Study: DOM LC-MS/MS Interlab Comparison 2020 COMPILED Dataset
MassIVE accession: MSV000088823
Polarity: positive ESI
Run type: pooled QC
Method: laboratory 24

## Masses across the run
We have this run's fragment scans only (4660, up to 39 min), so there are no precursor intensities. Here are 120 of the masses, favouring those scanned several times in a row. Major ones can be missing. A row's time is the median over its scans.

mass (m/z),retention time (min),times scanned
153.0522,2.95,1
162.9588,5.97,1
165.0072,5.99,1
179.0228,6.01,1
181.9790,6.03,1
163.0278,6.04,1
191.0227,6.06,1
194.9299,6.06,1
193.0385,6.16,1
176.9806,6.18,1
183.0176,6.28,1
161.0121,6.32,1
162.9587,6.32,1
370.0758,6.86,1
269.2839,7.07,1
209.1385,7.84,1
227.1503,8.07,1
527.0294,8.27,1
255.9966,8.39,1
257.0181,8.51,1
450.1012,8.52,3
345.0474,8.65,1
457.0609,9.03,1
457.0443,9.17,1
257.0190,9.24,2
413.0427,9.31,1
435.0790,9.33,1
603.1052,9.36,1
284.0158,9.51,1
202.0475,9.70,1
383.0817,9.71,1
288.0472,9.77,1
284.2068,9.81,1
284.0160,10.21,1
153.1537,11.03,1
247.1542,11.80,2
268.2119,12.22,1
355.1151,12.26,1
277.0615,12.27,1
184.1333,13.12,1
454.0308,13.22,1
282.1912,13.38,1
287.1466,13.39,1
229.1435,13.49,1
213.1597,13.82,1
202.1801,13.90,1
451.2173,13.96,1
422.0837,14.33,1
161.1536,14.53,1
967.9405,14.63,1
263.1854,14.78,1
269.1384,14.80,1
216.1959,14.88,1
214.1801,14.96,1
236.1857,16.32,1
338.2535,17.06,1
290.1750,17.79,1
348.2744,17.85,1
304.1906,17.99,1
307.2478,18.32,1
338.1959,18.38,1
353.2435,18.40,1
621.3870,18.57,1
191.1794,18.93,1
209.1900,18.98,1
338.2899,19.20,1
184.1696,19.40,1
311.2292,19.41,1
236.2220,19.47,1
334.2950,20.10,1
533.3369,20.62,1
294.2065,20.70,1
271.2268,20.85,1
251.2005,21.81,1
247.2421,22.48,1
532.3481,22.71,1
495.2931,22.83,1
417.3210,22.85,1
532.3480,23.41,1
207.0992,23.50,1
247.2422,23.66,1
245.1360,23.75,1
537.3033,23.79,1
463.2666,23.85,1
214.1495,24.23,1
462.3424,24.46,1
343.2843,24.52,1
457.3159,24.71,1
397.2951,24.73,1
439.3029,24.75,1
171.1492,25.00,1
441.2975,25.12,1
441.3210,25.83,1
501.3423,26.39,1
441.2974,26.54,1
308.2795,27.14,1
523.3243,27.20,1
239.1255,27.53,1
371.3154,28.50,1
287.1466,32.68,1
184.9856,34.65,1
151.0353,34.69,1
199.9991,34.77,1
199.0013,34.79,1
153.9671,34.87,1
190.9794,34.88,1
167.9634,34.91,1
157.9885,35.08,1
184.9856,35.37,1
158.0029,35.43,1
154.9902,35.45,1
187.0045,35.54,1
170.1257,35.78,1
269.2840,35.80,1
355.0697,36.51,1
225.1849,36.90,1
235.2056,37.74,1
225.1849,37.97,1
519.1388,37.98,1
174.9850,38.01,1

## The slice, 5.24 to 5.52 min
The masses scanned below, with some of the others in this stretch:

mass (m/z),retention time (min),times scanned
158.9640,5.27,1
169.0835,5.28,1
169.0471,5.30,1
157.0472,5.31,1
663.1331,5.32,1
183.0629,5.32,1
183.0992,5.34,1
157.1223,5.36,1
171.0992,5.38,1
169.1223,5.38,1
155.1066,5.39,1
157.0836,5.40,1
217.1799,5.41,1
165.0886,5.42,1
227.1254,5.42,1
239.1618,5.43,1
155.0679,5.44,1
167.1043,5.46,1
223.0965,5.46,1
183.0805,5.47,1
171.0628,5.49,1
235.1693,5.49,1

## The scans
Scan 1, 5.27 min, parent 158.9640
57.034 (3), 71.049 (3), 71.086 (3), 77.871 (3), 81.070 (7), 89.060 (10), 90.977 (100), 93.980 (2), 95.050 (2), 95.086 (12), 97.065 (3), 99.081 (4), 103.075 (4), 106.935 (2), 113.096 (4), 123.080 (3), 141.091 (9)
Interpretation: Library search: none. No confident formula.

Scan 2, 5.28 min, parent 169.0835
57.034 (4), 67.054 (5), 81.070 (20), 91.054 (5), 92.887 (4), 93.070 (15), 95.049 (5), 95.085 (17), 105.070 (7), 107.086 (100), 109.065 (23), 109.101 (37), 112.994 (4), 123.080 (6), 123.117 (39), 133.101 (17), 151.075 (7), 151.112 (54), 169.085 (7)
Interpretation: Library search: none. No confident formula. By mass alone: 95.049 C6H7O+.

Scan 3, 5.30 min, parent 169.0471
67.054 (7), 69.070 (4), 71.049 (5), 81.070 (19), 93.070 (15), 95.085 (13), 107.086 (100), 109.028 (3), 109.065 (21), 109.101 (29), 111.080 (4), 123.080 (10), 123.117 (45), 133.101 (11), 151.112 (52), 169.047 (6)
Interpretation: Ion formula probably C6H10NaO4+. A better scan would help confirm this. Much of the strong signal is not assigned to this ion.

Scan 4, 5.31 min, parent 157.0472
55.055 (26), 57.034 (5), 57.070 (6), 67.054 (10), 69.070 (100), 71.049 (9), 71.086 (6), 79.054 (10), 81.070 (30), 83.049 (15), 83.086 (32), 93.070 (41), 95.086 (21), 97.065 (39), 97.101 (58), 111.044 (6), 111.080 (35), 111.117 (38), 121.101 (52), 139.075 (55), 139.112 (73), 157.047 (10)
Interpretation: Ion formula probably C5H10NaO4+. Much of the strong signal is not assigned to this ion.

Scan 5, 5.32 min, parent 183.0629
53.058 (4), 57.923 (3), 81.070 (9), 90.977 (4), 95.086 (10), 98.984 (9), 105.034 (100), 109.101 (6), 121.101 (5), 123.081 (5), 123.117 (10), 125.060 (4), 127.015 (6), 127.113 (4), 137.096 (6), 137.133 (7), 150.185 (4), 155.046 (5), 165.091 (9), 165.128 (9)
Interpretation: Ion formula probably C7H12NaO4+.
Fragment ions: 105.034 C7H5O+; 81.070 C6H9+
Chance of each structure for C7H12O4 [M+Na]+: 3,3-Dimethylglutaric acid, CC(C)(CC(=O)O)CC(=O)O (8%); 2,2-dimethylglutaric acid, CC(C)(CCC(=O)O)C(=O)O (6%); other (86%)

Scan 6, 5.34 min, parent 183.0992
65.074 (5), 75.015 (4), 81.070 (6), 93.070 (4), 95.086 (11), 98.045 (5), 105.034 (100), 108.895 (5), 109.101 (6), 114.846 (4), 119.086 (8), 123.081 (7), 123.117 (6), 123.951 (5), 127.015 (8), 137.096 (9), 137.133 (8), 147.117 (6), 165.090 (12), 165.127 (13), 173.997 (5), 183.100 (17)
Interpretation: Ion formula probably C8H16NaO3+. Much of the strong signal is not assigned to this ion.

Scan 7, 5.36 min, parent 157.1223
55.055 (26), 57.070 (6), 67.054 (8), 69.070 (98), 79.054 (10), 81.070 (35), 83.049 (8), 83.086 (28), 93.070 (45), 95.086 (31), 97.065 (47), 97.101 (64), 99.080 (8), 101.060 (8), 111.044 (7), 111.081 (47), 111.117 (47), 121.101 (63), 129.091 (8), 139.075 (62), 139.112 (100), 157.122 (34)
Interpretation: Likely formula C9H16O2 ([M+H]+, ion C9H17O2+). Likely class: Lactones.
Fragment ions: 157.122 C9H17O2+ precursor; 139.112 C9H15O+ (H2O lost); 129.091 C7H13O2+ (C2H4 lost); 121.101 C9H13+ (2 H2O lost); 111.117 C8H15+ (CH2O2 lost); 111.081 C7H11O+ (C2H6O lost); 101.060 C5H9O2+ (C4H8 lost); 99.080 C6H11O+ (C3H6O lost); 97.101 C7H13+ (C2H4O2 lost); 97.065 C6H9O+ (C3H8O lost); 95.086 C7H11+ (C2H6O2 lost); 93.070 C7H9+; 83.086 C6H11+ (C3H6O2 lost); 83.049 C5H7O+ (C4H10O lost); 81.070 C6H9+ (C3H8O2 lost); 79.054 C6H7+; 69.070 C5H9+ (C4H8O2 lost); 67.054 C5H7+ (C4H10O2 lost); 57.070 C4H9+; 55.055 C4H7+
Chance of each structure for C9H16O2 [M+H]+: Hept-trans-2-en-1-yl acetate, CCCCC=CCOC(C)=O (3%); hex-2-en-1-yl propanoate, CCCC=CCOC(=O)CC (3%); Delta-nonalactone, CCCCC1CCCC(=O)O1 (3%); Allyl hexanoate, C=CCOC(=O)CCCCC (3%); other (88%)

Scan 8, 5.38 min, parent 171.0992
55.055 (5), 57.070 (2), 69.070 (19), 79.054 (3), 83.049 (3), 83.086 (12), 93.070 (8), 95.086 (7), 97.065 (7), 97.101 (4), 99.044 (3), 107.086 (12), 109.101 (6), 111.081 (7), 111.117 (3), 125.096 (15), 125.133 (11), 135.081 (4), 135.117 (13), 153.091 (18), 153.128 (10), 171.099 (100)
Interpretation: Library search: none. No confident formula. By mass alone: 99.044 C5H7O2+, 97.065 C6H9O+, 57.070 C4H9+.

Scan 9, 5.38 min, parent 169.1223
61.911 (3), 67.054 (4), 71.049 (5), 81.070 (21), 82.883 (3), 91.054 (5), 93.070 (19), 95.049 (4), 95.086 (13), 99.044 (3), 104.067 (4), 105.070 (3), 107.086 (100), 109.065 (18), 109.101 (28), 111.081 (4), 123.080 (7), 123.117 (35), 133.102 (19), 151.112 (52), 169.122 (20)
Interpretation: Likely formula C10H16O2 ([M+H]+, ion C10H17O2+).
Fragment ions: 169.122 C10H17O2+ precursor; 151.112 C10H15O+ (H2O lost); 133.102 C10H13+ (2 H2O lost); 123.117 C9H15+ (CH2O2 lost); 123.080 C8H11O+ (C2H6O lost); 109.101 C8H13+ (C2H4O2 lost); 109.065 C7H9O+ (C3H8O lost); 107.086 C8H11+ (C2H6O2 lost); 95.086 C7H11+ (C3H6O2 lost); 95.049 C6H7O+ (C4H10O lost); 93.070 C7H9+ (C3H8O2 lost); 91.054 C7H7+; 81.070 C6H9+ (C4H8O2 lost); 71.049 C4H7O+ (C6H10O lost)

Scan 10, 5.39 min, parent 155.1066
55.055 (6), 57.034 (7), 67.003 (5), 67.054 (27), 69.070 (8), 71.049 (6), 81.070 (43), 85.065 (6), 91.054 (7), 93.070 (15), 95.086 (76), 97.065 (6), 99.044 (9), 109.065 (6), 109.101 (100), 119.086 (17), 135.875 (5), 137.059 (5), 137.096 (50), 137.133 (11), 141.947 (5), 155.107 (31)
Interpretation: Likely formula C9H14O2 ([M+H]+, ion C9H15O2+).
Fragment ions: 155.107 C9H15O2+ precursor; 137.096 C9H13O+ (H2O lost); 119.086 C9H11+ (2 H2O lost); 109.101 C8H13+ (CH2O2 lost); 109.065 C7H9O+ (C2H6O lost); 99.044 C5H7O2+ (C4H8 lost); 97.065 C6H9O+ (C3H6O lost); 95.086 C7H11+ (C2H4O2 lost); 93.070 C7H9+ (C2H6O2 lost); 91.054 C7H7+; 85.065 C5H9O+ (C4H6O lost); 81.070 C6H9+ (C3H6O2 lost); 71.049 C4H7O+ (C5H8O lost); 69.070 C5H9+ (C4H6O2 lost); 67.054 C5H7+ (C4H8O2 lost); 57.034 C3H5O+ (C6H10O lost); 55.055 C4H7+
Chance of each structure for C9H14O2 [M+H]+: 5-pent-1-enyloxolan-2-one, CCCC=CC1CCC(=O)O1 (18%); other (82%)

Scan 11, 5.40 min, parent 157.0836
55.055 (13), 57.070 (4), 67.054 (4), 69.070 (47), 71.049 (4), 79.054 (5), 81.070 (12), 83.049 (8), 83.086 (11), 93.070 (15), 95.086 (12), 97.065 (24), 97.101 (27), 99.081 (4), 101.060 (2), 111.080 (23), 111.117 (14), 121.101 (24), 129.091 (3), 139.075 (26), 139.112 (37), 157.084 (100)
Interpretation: Likely formula C6H14O3 ([M+Na]+, ion C6H14NaO3+).

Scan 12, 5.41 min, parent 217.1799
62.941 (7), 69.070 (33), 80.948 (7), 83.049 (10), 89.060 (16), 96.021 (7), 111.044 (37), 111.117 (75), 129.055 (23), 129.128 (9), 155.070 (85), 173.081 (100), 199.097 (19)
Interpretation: Likely formula C12H24O3 ([M+H]+, ion C12H25O3+).

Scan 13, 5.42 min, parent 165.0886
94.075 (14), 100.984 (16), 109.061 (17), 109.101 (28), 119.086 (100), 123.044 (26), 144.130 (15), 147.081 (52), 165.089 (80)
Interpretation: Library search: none. No confident formula. By mass alone: 109.101 C8H13+.

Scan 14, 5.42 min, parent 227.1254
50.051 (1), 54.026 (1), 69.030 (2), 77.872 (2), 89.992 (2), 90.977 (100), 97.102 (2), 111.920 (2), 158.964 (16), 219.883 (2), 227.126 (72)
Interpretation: Ion formula probably C10H20NaO4+. A better scan would help confirm this. Much of the strong signal is not assigned to this ion.

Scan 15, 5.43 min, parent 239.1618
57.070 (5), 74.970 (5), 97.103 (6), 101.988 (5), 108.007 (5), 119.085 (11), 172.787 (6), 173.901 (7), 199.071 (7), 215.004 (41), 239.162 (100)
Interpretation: Ion formula probably C12H24NaO3+. Another ion of the same compound would help confirm this.

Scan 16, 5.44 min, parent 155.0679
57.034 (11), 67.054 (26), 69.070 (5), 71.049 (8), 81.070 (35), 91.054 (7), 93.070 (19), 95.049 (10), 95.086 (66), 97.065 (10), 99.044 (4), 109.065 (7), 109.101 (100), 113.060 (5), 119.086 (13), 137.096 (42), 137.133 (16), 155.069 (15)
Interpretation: Ion formula probably C6H12NaO3+. Much of the strong signal is not assigned to this ion.

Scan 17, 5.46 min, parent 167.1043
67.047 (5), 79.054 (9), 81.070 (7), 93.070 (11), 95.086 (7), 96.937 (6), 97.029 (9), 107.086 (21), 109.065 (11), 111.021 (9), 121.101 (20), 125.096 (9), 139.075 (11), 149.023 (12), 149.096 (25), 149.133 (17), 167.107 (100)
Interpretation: Ion formula C10H15O2+; adduct and structure open.
Fragment ions: 167.107 C10H15O2+ precursor; 149.096 C10H13O+ (H2O lost); 139.075 C8H11O2+ (C2H4 lost); 125.096 C8H13O+ (C2H2O lost); 121.101 C9H13+ (CH2O2 lost); 109.065 C7H9O+ (C3H6O lost); 107.086 C8H11+ (C2H4O2 lost); 97.029 C5H5O2+ (C5H10 lost); 95.086 C7H11+ (C3H4O2 lost); 93.070 C7H9+ (C3H6O2 lost); 81.070 C6H9+ (C4H6O2 lost); 79.054 C6H7+ (C4H8O2 lost)

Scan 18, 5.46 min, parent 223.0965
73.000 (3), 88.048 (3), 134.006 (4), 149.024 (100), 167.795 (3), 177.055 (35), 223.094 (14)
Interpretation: [M+H]+ of C12H14O4; best candidate, uncertain: Diethyl phthalate, CCOC(=O)c1ccccc1C(=O)OCC.
Fragment ions: 223.094 C12H15O4+ precursor; 177.055 C10H9O3+ (C2H6O lost); 149.024 C8H5O3+ (C4H10O lost)
Chance of each structure for C12H14O4 [M+H]+: Diethyl phthalate, CCOC(=O)c1ccccc1C(=O)OCC (65%); other (35%)

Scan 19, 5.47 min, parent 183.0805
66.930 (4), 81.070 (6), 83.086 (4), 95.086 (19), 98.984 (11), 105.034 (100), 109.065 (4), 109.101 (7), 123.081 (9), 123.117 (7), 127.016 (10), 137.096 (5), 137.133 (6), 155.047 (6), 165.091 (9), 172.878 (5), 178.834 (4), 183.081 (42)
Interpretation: Likely formula C13H10O ([M+H]+, ion C13H11O+).
Fragment ions: 183.081 C13H11O+ precursor; 105.034 C7H5O+ (C6H6 lost)
Chance of each structure for C13H10O [M+H]+: Benzophenone, O=C(c1ccccc1)c1ccccc1 (35%); other (65%)

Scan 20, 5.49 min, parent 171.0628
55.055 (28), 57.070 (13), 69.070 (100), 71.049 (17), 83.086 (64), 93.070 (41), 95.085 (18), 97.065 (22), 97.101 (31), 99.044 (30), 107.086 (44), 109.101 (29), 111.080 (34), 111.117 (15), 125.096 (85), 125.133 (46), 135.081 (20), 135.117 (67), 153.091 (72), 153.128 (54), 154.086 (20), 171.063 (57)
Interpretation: Likely formula C6H12O4 ([M+Na]+, ion C6H12NaO4+).

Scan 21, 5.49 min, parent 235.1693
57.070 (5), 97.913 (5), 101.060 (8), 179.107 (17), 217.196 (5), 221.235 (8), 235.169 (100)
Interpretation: Likely formula C15H22O2 ([M+H]+, ion C15H23O2+).
Fragment ions: 235.169 C15H23O2+ precursor; 179.107 C11H15O2+ (C4H8 lost); 101.060 C5H9O2+; 57.070 C4H9+
Chance of each structure for C15H22O2 [M+H]+: 3,5-Ditert-butyl-4-hydroxybenzaldehyde, CC(C)(C)c1cc(C=O)cc(C(C)(C)C)c1O (36%); 3,5-Di-tert-butylsalicylaldehyde, CC(C)(C)c1cc(C=O)c(O)c(C(C)(C)C)c1 (7%); other (57%)

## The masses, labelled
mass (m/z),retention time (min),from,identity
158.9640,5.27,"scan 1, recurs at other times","unknown (perhaps background, or a peak's tail)"
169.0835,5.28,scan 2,unknown
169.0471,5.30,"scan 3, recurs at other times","tentatively C6H10NaO4+ (the spectrum may be mixed) (perhaps background, or a peak's tail)"
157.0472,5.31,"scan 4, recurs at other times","tentatively C5H10NaO4+ (the spectrum may be mixed) (perhaps background, or a peak's tail)"
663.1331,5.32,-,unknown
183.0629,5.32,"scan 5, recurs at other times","tentatively C7H12NaO4+ (perhaps background, or a peak's tail)"
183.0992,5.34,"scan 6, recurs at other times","tentatively C8H16NaO3+ (the spectrum may be mixed) (perhaps background, or a peak's tail)"
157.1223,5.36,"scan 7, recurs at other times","probably C9H16O2 [M+H]+ (perhaps background, or a peak's tail)"
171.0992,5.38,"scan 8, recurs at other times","unknown (perhaps background, or a peak's tail)"
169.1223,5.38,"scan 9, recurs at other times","probably C10H16O2 [M+H]+ (perhaps background, or a peak's tail)"
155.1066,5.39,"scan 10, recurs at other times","probably C9H14O2 [M+H]+ (perhaps background, or a peak's tail)"
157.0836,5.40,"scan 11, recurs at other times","probably C6H14O3 [M+Na]+ (perhaps background, or a peak's tail)"
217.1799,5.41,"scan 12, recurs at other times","probably C12H24O3 [M+H]+ (perhaps background, or a peak's tail)"
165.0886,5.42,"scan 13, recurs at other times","unknown (perhaps background, or a peak's tail)"
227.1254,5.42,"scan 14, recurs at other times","tentatively C10H20NaO4+ (the spectrum may be mixed) (perhaps background, or a peak's tail)"
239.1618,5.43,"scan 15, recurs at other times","tentatively C12H24NaO3+ (perhaps background, or a peak's tail)"
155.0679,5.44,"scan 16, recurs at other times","tentatively C6H12NaO3+ (the spectrum may be mixed) (perhaps background, or a peak's tail)"
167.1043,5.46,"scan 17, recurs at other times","C10H15O2+ (perhaps background, or a peak's tail)"
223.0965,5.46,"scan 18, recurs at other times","tentatively Diethyl phthalate, C12H14O4 [M+H]+, usually a lab contaminant (perhaps background, or a peak's tail)"
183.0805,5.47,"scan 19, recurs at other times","probably C13H10O [M+H]+ (perhaps background, or a peak's tail)"
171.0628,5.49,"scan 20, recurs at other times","probably C6H12O4 [M+Na]+ (perhaps background, or a peak's tail)"
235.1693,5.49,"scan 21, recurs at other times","probably C15H22O2 [M+H]+ (perhaps background, or a peak's tail)"